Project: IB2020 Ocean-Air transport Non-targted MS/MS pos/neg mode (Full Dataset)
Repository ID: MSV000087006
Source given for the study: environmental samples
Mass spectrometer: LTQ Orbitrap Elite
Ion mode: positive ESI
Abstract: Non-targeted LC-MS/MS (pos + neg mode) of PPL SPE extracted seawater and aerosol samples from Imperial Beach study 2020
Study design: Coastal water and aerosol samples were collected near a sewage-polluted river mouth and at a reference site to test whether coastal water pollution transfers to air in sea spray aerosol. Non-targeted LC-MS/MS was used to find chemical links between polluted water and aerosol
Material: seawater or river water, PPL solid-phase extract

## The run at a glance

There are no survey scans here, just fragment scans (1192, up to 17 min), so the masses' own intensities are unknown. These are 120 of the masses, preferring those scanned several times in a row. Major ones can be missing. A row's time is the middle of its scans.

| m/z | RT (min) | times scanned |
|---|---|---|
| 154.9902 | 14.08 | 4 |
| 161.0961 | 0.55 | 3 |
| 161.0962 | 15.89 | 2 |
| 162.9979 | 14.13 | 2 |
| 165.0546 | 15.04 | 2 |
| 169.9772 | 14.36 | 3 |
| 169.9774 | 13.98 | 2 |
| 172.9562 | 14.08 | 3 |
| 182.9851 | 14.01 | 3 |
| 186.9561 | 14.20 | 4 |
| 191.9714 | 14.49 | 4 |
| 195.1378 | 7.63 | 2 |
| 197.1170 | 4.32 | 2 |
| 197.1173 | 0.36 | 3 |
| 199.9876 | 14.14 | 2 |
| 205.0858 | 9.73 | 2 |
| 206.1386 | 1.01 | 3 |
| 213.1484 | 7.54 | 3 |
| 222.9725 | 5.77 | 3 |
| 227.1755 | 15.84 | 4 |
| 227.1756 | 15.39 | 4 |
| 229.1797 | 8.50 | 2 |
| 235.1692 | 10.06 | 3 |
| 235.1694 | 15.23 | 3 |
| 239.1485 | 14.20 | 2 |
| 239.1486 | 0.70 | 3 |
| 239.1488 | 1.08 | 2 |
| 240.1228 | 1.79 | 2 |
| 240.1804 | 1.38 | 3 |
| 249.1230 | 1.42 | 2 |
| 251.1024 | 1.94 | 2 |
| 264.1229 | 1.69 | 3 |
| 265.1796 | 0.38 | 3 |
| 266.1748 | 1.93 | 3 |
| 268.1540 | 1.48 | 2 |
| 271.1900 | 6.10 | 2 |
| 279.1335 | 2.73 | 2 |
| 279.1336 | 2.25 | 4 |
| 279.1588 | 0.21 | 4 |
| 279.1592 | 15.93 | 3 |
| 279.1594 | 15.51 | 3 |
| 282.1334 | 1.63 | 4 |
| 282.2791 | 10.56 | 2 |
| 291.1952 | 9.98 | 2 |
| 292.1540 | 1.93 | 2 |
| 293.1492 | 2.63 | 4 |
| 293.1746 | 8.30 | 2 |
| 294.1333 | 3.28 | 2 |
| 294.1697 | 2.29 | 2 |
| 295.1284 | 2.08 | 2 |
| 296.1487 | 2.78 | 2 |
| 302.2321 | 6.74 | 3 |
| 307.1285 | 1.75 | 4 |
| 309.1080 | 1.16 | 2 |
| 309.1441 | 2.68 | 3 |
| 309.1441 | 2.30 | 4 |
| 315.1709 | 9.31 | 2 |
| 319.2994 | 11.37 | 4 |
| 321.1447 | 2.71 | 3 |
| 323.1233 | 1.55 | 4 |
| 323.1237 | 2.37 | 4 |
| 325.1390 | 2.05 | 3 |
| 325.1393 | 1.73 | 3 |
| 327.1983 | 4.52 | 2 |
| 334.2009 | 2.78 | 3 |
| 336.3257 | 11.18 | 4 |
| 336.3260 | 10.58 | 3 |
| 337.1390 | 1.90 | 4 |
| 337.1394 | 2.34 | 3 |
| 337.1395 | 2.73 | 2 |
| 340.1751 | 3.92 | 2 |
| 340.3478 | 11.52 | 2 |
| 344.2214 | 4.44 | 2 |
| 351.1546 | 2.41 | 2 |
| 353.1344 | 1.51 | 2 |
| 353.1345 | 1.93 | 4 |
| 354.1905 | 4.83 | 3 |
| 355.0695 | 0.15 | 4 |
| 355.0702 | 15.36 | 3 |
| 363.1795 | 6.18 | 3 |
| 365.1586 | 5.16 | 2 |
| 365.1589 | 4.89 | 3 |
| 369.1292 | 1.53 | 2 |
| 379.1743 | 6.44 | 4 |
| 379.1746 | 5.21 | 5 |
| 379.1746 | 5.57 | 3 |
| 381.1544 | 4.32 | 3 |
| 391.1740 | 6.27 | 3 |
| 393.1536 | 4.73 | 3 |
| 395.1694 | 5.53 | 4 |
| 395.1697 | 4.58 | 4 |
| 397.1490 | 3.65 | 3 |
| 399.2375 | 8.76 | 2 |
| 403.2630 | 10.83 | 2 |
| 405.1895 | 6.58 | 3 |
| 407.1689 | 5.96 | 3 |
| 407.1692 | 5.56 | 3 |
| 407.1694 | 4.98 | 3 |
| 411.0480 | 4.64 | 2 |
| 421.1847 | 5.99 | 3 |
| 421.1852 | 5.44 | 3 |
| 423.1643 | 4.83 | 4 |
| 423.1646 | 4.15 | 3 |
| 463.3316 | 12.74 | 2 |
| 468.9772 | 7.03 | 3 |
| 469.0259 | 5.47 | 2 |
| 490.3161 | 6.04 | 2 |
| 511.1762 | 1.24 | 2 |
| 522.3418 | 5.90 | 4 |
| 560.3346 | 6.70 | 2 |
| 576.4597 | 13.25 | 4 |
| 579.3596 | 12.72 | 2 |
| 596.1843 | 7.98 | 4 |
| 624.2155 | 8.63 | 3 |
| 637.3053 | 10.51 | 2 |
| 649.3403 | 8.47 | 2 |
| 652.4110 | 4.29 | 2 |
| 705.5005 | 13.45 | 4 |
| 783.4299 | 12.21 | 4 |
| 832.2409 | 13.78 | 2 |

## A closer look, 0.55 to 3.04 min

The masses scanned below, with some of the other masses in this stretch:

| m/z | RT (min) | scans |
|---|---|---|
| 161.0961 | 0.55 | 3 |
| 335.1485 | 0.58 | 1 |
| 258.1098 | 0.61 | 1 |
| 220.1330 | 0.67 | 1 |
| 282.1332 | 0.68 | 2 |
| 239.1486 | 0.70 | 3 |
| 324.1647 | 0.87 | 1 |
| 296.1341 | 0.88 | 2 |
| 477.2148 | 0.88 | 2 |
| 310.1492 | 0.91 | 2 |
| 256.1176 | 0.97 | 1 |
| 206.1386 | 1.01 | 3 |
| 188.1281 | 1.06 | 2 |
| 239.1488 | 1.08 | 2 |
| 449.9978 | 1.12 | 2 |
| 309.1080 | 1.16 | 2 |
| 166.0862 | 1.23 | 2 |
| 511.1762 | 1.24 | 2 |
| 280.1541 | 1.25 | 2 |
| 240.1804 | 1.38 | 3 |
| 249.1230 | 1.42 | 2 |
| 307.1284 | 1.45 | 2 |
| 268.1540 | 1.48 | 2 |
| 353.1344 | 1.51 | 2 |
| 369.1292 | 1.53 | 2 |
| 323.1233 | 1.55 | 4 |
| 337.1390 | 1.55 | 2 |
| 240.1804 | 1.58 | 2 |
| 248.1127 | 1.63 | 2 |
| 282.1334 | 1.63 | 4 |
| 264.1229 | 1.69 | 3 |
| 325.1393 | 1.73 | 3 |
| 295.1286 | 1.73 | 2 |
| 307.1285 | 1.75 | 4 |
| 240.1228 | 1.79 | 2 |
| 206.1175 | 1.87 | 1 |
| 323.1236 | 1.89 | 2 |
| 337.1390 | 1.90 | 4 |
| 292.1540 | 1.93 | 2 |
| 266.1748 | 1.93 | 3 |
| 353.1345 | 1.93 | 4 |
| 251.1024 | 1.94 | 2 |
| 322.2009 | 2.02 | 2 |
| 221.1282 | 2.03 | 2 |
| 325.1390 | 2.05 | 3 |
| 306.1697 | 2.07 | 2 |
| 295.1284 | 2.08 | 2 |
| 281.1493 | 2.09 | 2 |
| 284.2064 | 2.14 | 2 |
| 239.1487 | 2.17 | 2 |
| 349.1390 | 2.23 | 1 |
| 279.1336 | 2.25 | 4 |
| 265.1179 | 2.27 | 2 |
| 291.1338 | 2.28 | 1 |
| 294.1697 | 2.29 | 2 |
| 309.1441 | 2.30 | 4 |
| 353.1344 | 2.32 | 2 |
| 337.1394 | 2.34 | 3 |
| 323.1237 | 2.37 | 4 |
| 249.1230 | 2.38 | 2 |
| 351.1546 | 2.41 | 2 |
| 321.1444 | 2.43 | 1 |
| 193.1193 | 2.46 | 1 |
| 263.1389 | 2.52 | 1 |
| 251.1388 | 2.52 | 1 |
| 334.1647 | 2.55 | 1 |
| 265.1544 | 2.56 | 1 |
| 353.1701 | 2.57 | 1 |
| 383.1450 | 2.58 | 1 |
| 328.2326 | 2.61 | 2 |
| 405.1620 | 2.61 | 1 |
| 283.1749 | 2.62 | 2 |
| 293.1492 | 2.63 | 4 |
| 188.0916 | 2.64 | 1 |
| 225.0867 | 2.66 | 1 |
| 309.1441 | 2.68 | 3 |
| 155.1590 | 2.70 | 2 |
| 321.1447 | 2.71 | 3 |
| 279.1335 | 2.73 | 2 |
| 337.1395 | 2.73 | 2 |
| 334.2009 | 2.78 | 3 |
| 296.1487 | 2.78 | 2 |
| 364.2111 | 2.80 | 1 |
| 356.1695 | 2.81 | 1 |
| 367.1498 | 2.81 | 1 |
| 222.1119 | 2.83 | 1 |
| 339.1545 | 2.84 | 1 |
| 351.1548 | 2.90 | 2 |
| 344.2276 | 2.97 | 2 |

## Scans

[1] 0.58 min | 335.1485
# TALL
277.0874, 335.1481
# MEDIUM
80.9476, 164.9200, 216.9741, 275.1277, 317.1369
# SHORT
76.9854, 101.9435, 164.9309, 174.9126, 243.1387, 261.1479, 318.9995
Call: Losses from the precursor: H2O to 317.1369, C2H4O2 to 275.1277, C2H2O3 to 261.1479.

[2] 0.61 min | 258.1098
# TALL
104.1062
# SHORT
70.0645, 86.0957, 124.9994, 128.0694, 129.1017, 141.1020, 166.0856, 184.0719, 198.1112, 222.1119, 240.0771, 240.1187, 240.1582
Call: Candidate ion formulas, none certain: C8H21NO6P+, score 0.63. If right, neutral C8H20NO6P, [M+H]+. Assuming C8H21NO6P+: assigned product ions: 184.0719 C5H15NO4P+, 124.9994 C2H6O4P+, 104.1062 C5H14NO+, 86.0957 C5H12N+, 70.0645 C4H8N+. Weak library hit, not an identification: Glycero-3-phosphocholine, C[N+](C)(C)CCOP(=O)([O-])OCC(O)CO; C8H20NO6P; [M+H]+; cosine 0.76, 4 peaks.

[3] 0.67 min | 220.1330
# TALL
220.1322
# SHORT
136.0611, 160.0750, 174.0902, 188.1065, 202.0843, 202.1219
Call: Likely formula C13H17NO2 ([M+H]+, ion C13H18NO2+). This scan alone may not settle the call. Estimated probability 0.77.
Assigned peaks:
  160.0750: C10H10NO+ loss of C3H8O
  174.0902: C11H12NO+ loss of C2H6O
  188.1065: C12H14NO+ loss of CH4O
  202.1219: C13H16NO+ loss of H2O
  220.1322: precursor

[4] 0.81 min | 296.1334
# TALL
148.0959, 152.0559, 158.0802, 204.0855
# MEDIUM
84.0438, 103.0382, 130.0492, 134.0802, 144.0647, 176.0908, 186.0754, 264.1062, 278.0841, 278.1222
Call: Likely formula C11H21NO8 ([M+H]+, ion C11H22NO8+). Estimated probability 0.79.
Assigned peaks:
  84.0438: C4H6NO+
  103.0382: C4H7O3+ loss of C7H15NO5
  130.0492: C5H8NO3+ loss of C6H14O5
  134.0802: C5H12NO3+ loss of C6H10O5
  144.0647: C6H10NO3+ loss of C5H12O5
  148.0959: C6H14NO3+ loss of C5H8O5
  158.0802: C7H12NO3+ loss of C4H10O5
  176.0908: C7H14NO4+ loss of C4H8O4
  186.0754: C8H12NO4+
  204.0855: C8H14NO5+ loss of C3H8O3
  264.1062: C10H18NO7+ loss of CH4O
  278.1222: C11H20NO7+ loss of H2O

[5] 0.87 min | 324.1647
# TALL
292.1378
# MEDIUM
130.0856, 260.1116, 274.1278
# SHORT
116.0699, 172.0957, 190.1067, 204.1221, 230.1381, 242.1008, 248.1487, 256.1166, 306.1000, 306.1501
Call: Likely formula C13H25NO8 ([M+H]+, ion C13H26NO8+). Estimated probability 0.98. Likely class: Organooxygen compounds.
Assigned peaks:
  130.0856: C6H12NO2+ loss of C7H14O6
  256.1166: C12H18NO5+
  260.1116: C11H18NO6+
  274.1278: C12H20NO6+
  292.1378: C12H22NO7+ loss of CH4O

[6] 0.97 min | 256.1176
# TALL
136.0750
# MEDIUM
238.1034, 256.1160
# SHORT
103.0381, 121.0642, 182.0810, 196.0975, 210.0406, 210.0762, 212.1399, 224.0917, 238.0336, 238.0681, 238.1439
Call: Likely formula C12H17NO5 ([M+H]+, ion C12H18NO5+). Estimated probability 0.94. Likely class: Carboxylic acids and derivatives.
Structure candidates for C12H17NO5 [M+H]+, most likely first:
  NC(Cc1ccc(O)cc1)C(=O)OCC(O)CO, p=26%
  1,2-dihydroxypropyl 2-amino-3-(3-hydroxyphenyl)propanoate, CC(O)C(O)OC(=O)C(N)Cc1cccc(O)c1, p=4%
  NC(Cc1ccc(O)cc1)C(=O)OC(CO)CO (in silico), p=4%
  none of these, p=66%
Assigned peaks:
  103.0381: C4H7O3+ loss of C8H11NO2
  121.0642: C8H9O+ loss of C4H9NO4
  136.0750: C8H10NO+ loss of C4H8O4
  182.0810: C9H12NO3+ loss of C3H6O2
  210.0762: C10H12NO4+ loss of C2H6O
  224.0917: C11H14NO4+ loss of CH4O
  256.1160: precursor

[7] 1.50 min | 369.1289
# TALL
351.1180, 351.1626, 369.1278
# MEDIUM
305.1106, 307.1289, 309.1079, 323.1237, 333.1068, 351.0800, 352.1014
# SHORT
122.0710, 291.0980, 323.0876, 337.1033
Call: Likely formula C16H20N2O8 ([M+H]+, ion C16H21N2O8+). This scan alone may not settle the call. Estimated probability 0.80.
Assigned peaks:
  333.1068: C16H17N2O6+ loss of 2 H2O
  351.1180: C16H19N2O7+ loss of H2O
  352.1014: C16H18NO8+ loss of NH3
  369.1278: precursor

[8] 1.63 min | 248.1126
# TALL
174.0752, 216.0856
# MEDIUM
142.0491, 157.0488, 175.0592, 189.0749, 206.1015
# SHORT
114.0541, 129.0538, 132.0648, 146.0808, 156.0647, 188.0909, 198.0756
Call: Likely formula C10H17NO6 ([M+H]+, ion C10H18NO6+). Estimated probability 0.85. Likely class: Carboxylic acids and derivatives.
Assigned peaks:
  114.0541: C5H8NO2+ loss of C5H10O4
  129.0538: C6H9O3+ loss of C4H9NO3
  132.0648: C5H10NO3+ loss of C5H8O3
  142.0491: C6H8NO3+ loss of C4H10O3
  146.0808: C6H12NO3+ loss of C4H6O3
  156.0647: C7H10NO3+ loss of C3H8O3
  157.0488: C7H9O4+ loss of C3H9NO2
  174.0752: C7H12NO4+ loss of C3H6O2
  175.0592: C7H11O5+ loss of C3H7NO
  188.0909: C8H14NO4+ loss of C2H4O2
  189.0749: C8H13O5+ loss of C2H5NO
  198.0756: C9H12NO4+
  206.1015: C8H16NO5+ loss of C2H2O
  216.0856: C9H14NO5+ loss of CH4O

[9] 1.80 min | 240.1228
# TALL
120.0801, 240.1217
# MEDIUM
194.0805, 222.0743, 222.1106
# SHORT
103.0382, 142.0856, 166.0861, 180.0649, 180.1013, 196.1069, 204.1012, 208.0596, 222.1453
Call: Likely formula C12H17NO4 ([M+H]+, ion C12H18NO4+). Estimated probability 0.88.
Structure candidates for C12H17NO4 [M+H]+, most likely first:
  2,3-dihydroxypropyl (2S)-2-amino-3-phenylpropanoate, NC(Cc1ccccc1)C(=O)OCC(O)CO, p=42%
  NC(Cc1ccccc1)C(=O)OC(CO)CO (in silico), p=4%
  none of these, p=54%
Assigned peaks:
  103.0382: C4H7O3+ loss of C8H11NO
  120.0801: C8H10N+ loss of C4H8O4
  166.0861: C9H12NO2+ loss of C3H6O2
  194.0805: C10H12NO3+ loss of C2H6O
  222.1106: C12H16NO3+ loss of H2O
  240.1217: precursor

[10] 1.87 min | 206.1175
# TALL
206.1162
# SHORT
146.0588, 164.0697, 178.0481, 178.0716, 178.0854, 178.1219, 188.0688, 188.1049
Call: Ion formula C12H16NO2+; adduct and structure open. Estimated probability 0.98.
Assigned peaks:
  146.0588: C9H8NO+ loss of C3H8O
  164.0697: C9H10NO2+ loss of C3H6
  178.0854: C10H12NO2+ loss of C2H4
  178.1219: C11H16NO+ loss of CO
  206.1162: precursor

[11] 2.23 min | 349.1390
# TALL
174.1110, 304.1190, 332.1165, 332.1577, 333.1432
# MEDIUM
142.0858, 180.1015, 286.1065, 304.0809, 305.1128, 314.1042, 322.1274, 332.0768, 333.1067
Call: Losses from the precursor: HCN to 322.1274, C2H7N to 304.0809. Small ions: 142.0858 C7H12NO2+.

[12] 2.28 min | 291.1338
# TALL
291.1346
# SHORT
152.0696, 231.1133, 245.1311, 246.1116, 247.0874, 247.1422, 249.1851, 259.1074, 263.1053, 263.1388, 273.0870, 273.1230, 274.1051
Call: Losses from the precursor: H2O to 273.1230, CO to 263.1388, CO2 to 247.1422, CH3NO to 246.1116. Small ions: 152.0696 C8H10NO2+.

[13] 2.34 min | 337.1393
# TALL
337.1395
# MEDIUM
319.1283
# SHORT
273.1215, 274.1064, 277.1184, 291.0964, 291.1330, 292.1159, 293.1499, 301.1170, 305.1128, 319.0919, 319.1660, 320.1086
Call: Best ion formula, uncertain: C16H21N2O6+. Estimated probability 0.85.
Assigned peaks:
  273.1215: C15H17N2O3+ loss of CH2O2 + H2O
  274.1064: C15H16NO4+ loss of CH5NO2
  291.0964: C14H15N2O5+ loss of C2H6O
  291.1330: C15H19N2O4+ loss of CH2O2
  292.1159: C15H18NO5+ loss of CH3NO
  301.1170: C16H17N2O4+ loss of 2 H2O
  305.1128: C15H17N2O5+ loss of CH4O
  319.1283: C16H19N2O5+ loss of H2O
  337.1395: precursor

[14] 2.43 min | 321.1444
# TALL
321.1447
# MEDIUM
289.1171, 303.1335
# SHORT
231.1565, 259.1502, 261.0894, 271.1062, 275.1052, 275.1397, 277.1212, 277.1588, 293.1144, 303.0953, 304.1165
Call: Ion formula C16H21N2O5+; adduct and structure open. Estimated probability 1.00.
Assigned peaks:
  271.1062: C15H15N2O3+
  289.1171: C15H17N2O4+ loss of CH4O
  303.1335: C16H19N2O4+ loss of H2O
  304.1165: C16H18NO5+ loss of NH3
  321.1447: precursor

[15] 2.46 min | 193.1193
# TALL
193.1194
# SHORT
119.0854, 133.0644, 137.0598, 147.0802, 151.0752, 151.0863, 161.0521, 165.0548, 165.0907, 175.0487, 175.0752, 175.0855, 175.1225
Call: Small ions: 151.0863 C8H11N2O+, 119.0854 C9H11+.

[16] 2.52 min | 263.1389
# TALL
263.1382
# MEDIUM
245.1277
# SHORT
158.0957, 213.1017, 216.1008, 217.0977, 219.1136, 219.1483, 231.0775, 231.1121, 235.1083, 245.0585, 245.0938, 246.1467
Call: Ion formula C14H19N2O3+; adduct and structure open. Estimated probability 0.96.
Assigned peaks:
  158.0957: C11H12N+ loss of C3H7NO3
  213.1017: C13H13N2O+
  216.1008: C13H14NO2+ loss of CH5NO
  219.1483: C13H19N2O+ loss of CO2
  231.1121: C13H15N2O2+ loss of CH4O
  245.1277: C14H17N2O2+ loss of H2O
  263.1382: precursor

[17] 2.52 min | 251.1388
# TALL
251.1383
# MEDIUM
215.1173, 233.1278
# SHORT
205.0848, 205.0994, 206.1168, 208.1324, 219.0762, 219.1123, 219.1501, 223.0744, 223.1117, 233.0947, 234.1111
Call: Ion formula C13H19N2O3+; adduct and structure open. Estimated probability 1.00.
Assigned peaks:
  205.0848: C12H13O3+ loss of CH6N2
  206.1168: C12H16NO2+ loss of CH3NO
  208.1324: C12H18NO2+ loss of HNCO
  215.1173: C13H15N2O+ loss of 2 H2O
  219.1123: C12H15N2O2+ loss of CH4O
  233.1278: C13H17N2O2+ loss of H2O
  234.1111: C13H16NO3+ loss of NH3
  251.1383: precursor

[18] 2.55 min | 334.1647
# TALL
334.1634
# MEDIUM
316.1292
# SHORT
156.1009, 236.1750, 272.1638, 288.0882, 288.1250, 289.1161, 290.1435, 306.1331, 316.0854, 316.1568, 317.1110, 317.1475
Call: Best ion formula, uncertain: C18H24NO5+. This spectrum alone may not be enough to confirm it. Estimated probability 0.55.
Assigned peaks:
  156.1009: C8H14NO2+ loss of C10H10O3
  272.1638: C17H22NO2+ loss of CH2O3
  306.1331: C16H20NO5+ loss of C2H4
  316.1292: C18H20O5+•
  334.1634: precursor

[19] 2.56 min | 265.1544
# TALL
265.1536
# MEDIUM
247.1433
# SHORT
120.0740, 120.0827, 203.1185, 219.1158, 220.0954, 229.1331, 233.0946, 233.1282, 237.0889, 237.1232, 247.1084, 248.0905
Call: Ion formula C14H21N2O3+; adduct and structure open. Estimated probability 1.00.
Structure candidates for C14H20N2O3 [M+H]+, most likely first:
  CC(C)C(NC(=O)CNCc1ccccc1)C(=O)O, p=5%
  Phenylalanylvaline, CC(C)C(NC(=O)C(N)Cc1ccccc1)C(=O)O, p=4%
  Valylphenylalanine, CC(C)C(N)C(=O)NC(Cc1ccccc1)C(=O)O, p=4%
  none of these, p=87%
Assigned peaks:
  229.1331: C14H17N2O+ loss of 2 H2O
  237.1232: C12H17N2O3+ loss of C2H4
  247.1433: C14H19N2O2+ loss of H2O
  265.1536: precursor

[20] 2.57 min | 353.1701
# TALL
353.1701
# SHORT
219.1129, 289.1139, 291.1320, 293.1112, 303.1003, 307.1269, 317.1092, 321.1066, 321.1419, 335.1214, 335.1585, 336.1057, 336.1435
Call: Best ion formula, uncertain: C17H25N2O6+. Another ion of the same compound would help confirm this.

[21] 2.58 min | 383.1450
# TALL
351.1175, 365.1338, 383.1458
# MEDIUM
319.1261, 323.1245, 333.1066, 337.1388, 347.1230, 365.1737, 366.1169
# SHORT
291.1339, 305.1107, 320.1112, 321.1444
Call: Losses from the precursor: H2O to 365.1338, CH4O to 351.1175, 2 H2O to 347.1230, CH2O2 to 337.1388.

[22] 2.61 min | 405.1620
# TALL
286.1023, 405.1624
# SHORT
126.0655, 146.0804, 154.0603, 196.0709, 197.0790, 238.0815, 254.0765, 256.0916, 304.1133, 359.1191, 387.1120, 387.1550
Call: Small ions: 154.0603 C6H8N3O2+. Candidate ion formulas, none certain: C15H25N4O9+, score 0.16.

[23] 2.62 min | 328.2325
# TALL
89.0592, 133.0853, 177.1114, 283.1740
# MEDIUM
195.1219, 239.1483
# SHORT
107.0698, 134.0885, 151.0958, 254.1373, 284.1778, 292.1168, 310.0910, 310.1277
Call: [M+NH4]+ of C14H30O7; best candidate, uncertain: CCOCCOCCOCCOCCOCCOCCO. Estimated probability 0.61. Likely class: Organooxygen compounds.
Structure candidates for C14H30O7 [M+NH4]+, most likely first:
  CCOCCOCCOCCOCCOCCOCCO, p=61%
  none of these, p=39%
Assigned peaks:
  89.0592: C4H9O2+
  107.0698: C4H11O3+
  133.0853: C6H13O3+
  151.0958: C6H15O4+ loss of C8H19NO3
  177.1114: C8H17O4+
  195.1219: C8H19O5+ loss of C6H15NO2
  239.1483: C10H23O6+ loss of C4H11NO
  283.1740: C12H27O7+ loss of C2H7N

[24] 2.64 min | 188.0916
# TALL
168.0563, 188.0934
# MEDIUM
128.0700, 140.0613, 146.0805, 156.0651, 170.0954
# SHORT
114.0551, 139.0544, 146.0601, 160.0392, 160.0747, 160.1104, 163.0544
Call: Best ion formula, uncertain: C8H14NO4+.

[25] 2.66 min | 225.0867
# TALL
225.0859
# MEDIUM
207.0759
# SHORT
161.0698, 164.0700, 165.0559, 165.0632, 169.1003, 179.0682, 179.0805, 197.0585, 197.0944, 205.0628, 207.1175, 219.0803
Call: Ion formula C10H13N2O4+; adduct and structure open. Another ion of the same compound would help confirm this. Estimated probability 0.92.
Assigned peaks:
  161.0698: C9H9N2O+ loss of CH2O2 + H2O
  164.0700: C9H10NO2+ loss of CH3NO2
  179.0805: C9H11N2O2+ loss of CH2O2
  207.0759: C10H11N2O3+ loss of H2O
  225.0859: precursor

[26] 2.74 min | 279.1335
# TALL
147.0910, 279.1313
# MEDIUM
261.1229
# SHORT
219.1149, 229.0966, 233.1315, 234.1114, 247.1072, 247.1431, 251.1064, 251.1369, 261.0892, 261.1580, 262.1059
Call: Tentatively alpha-ribazole, Cc1cc2ncn(C3OC(CO)C(O)C3O)c2cc1C or a related isomer (C14H18N2O4, [M+H]+). Estimated probability 0.52. Likely class: Nucleoside and nucleotide analogues.
Structure candidates for C14H18N2O4 [M+H]+, most likely first:
  alpha-ribazole, Cc1cc2ncn(C3OC(CO)C(O)C3O)c2cc1C, p=47%
  none of these, p=53%
Assigned peaks:
  147.0910: C9H11N2+ loss of C5H8O4
  247.1072: C13H15N2O3+ loss of CH4O
  261.1229: C14H17N2O3+ loss of H2O
  262.1059: C14H16NO4+ loss of NH3
  279.1313: precursor

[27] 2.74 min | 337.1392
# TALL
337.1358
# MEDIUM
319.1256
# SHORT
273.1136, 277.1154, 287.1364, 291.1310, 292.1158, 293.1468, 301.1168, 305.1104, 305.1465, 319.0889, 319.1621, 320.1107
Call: Losses from the precursor: NH3 to 320.1107, 2 H2O to 301.1168, CH3NO to 292.1158.

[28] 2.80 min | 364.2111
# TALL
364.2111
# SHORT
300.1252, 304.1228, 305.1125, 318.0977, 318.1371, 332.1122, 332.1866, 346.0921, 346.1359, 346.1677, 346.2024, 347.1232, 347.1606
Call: Ion formula C20H30NO5+; adduct and structure open. This scan alone may not settle the call.

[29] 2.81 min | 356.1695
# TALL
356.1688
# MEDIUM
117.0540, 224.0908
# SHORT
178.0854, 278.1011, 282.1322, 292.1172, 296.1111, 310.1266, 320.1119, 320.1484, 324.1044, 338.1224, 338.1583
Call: Likely formula C17H25NO7 ([M+H]+, ion C17H26NO7+). Estimated probability 0.78.
Assigned peaks:
  117.0540: C5H9O3+
  178.0854: C10H12NO2+ loss of C7H14O5
  224.0908: C11H14NO4+ loss of C6H12O3
  282.1322: C14H20NO5+ loss of C3H6O2
  292.1172: C15H18NO5+
  296.1111: C14H18NO6+ loss of C3H8O
  310.1266: C15H20NO6+ loss of C2H6O
  338.1583: C17H24NO6+ loss of H2O
  356.1688: precursor

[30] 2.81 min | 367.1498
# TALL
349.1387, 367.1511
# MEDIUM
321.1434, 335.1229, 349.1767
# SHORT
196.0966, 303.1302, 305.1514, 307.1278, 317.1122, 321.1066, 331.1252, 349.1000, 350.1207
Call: Losses from the precursor: H2O to 349.1387, CH4O to 335.1229, CH2O2 to 321.1434, C2H4O2 to 307.1278. Candidate ion formulas, none certain: C17H23N2O7+, score 0.96. If right, neutral C17H22N2O7, [M+H]+. Assuming C17H23N2O7+: assigned product ions: 349.1387 C17H21N2O6+, 335.1229 C16H19N2O6+, 321.1434 C16H21N2O5+, 321.1066 C15H17N2O6+, 317.1122 C16H17N2O5+, 307.1278 C15H19N2O5+, 196.0966 C10H14NO3+.

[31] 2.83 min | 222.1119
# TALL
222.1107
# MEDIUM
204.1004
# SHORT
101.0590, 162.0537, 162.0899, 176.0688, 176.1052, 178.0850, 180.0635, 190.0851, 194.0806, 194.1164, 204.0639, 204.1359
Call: Likely formula C12H15NO3 ([M+H]+, ion C12H16NO3+). Estimated probability 0.90.
Assigned peaks:
  101.0590: C5H9O2+ loss of C7H7NO
  162.0537: C9H8NO2+ loss of C3H8O
  162.0899: C10H12NO+ loss of C2H4O2
  178.0850: C10H12NO2+ loss of C2H4O
  190.0851: C11H12NO2+ loss of CH4O
  194.0806: C10H12NO3+ loss of C2H4
  194.1164: C11H16NO2+ loss of CO
  204.1004: C12H14NO2+ loss of H2O
  222.1107: precursor

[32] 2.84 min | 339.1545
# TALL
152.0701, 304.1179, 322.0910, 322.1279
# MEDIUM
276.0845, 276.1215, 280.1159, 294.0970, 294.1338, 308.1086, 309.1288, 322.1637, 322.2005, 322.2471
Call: Reads as metal adduct ion. Estimated probability 0.58.

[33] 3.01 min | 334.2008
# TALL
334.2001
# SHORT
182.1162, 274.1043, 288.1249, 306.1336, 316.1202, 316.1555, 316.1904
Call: Best ion formula, uncertain: C19H28NO4+.

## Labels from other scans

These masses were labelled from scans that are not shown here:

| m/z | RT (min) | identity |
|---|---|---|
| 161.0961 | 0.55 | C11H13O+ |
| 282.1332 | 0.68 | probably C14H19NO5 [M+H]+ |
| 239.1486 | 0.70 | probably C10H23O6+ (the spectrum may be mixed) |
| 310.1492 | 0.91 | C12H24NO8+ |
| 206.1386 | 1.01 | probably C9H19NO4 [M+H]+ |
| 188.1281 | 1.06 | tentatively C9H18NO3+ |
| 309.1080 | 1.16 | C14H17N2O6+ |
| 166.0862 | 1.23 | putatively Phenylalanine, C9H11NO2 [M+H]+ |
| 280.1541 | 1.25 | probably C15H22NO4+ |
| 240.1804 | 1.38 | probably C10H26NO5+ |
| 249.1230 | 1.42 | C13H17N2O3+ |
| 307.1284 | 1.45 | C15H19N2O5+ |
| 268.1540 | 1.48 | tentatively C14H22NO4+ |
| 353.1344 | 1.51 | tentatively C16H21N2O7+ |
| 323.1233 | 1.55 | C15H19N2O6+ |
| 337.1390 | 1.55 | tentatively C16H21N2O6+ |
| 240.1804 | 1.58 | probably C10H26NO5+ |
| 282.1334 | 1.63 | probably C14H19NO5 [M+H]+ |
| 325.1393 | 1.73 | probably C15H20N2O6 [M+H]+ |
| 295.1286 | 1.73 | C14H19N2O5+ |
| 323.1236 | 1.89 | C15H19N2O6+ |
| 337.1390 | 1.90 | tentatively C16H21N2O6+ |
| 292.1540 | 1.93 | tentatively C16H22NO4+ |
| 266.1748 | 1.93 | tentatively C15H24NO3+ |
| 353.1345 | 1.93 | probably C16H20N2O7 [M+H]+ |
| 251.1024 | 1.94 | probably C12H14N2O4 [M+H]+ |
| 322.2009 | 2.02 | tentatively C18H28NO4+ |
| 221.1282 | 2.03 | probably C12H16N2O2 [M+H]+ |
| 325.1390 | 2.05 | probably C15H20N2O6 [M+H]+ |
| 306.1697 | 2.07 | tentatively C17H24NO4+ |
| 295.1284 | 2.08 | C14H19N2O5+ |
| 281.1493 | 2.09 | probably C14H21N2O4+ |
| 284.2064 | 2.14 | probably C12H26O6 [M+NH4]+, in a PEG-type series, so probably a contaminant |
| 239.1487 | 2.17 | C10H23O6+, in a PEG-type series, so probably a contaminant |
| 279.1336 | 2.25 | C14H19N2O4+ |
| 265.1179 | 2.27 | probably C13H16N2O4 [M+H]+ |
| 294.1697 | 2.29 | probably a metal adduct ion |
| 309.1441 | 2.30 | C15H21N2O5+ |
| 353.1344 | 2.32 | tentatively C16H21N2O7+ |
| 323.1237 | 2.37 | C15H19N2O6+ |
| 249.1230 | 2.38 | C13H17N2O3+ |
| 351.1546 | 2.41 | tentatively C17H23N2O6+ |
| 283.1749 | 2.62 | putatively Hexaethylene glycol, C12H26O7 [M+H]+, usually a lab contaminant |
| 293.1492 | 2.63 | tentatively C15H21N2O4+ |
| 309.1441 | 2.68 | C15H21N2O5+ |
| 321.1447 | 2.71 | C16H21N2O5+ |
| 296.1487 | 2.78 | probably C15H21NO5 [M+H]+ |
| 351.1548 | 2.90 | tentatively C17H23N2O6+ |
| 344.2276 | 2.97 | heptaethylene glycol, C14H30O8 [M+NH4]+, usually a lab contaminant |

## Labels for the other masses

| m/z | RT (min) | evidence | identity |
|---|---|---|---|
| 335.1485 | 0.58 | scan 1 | unassigned |
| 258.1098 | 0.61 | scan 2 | unassigned |
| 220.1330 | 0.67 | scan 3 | probably C13H17NO2 [M+H]+ |
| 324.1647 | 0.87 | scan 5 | probably C13H25NO8 [M+H]+ |
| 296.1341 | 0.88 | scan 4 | probably C11H21NO8 [M+H]+ |
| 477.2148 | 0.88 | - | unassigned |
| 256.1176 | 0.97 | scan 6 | probably C12H17NO5 [M+H]+ |
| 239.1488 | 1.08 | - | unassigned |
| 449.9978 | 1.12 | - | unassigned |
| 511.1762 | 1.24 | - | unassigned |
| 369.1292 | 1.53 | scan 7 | probably C16H20N2O8 [M+H]+ |
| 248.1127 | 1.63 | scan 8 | probably C10H17NO6 [M+H]+ |
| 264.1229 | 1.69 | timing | probably [M+H-H2O]+ of the molecule that gives 282.1334 (C14H19NO5) |
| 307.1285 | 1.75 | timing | probably [M+H-H2O]+ of the molecule that gives 325.1393 (C15H20N2O6) |
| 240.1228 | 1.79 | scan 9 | probably C12H17NO4 [M+H]+ |
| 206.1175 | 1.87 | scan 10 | C12H16NO2+ |
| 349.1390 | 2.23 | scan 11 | unassigned |
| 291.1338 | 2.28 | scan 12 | unassigned |
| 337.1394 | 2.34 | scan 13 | tentatively C16H21N2O6+ |
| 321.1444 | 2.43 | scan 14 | C16H21N2O5+ |
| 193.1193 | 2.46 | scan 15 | unassigned |
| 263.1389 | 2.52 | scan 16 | C14H19N2O3+ |
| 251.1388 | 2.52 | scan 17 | C13H19N2O3+ |
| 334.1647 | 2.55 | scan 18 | tentatively C18H24NO5+ |
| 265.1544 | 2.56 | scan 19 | C14H21N2O3+ |
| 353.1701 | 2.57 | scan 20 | tentatively C17H25N2O6+ |
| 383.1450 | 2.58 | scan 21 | unassigned |
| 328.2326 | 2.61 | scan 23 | tentatively CCOCCOCCOCCOCCOCCOCCO, C14H30O7 [M+NH4]+, usually a lab contaminant |
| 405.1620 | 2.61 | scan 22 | unassigned |
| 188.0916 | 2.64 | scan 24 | tentatively C8H14NO4+ |
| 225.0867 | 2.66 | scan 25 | probably C10H13N2O4+ |
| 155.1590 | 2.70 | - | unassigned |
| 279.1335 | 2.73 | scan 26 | tentatively alpha-ribazole or an isomer, C14H18N2O4 [M+H]+ |
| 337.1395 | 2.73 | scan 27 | unassigned |
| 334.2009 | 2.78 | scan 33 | tentatively C19H28NO4+ |
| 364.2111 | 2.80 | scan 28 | probably C20H30NO5+ |
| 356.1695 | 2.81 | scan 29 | probably C17H25NO7 [M+H]+ |
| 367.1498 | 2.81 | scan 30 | unassigned |
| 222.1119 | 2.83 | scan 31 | probably C12H15NO3 [M+H]+ |
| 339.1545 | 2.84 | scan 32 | probably a metal adduct ion |

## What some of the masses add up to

- At 1.63 min, 2 masses probably come from one molecule, C14H19NO5: 282.1334 [M+H]+ and 264.1229 [M+H-H2O]+.
- At 1.73 min, 2 masses probably come from one molecule, C15H20N2O6: 325.1393 [M+H]+ and 307.1285 [M+H-H2O]+.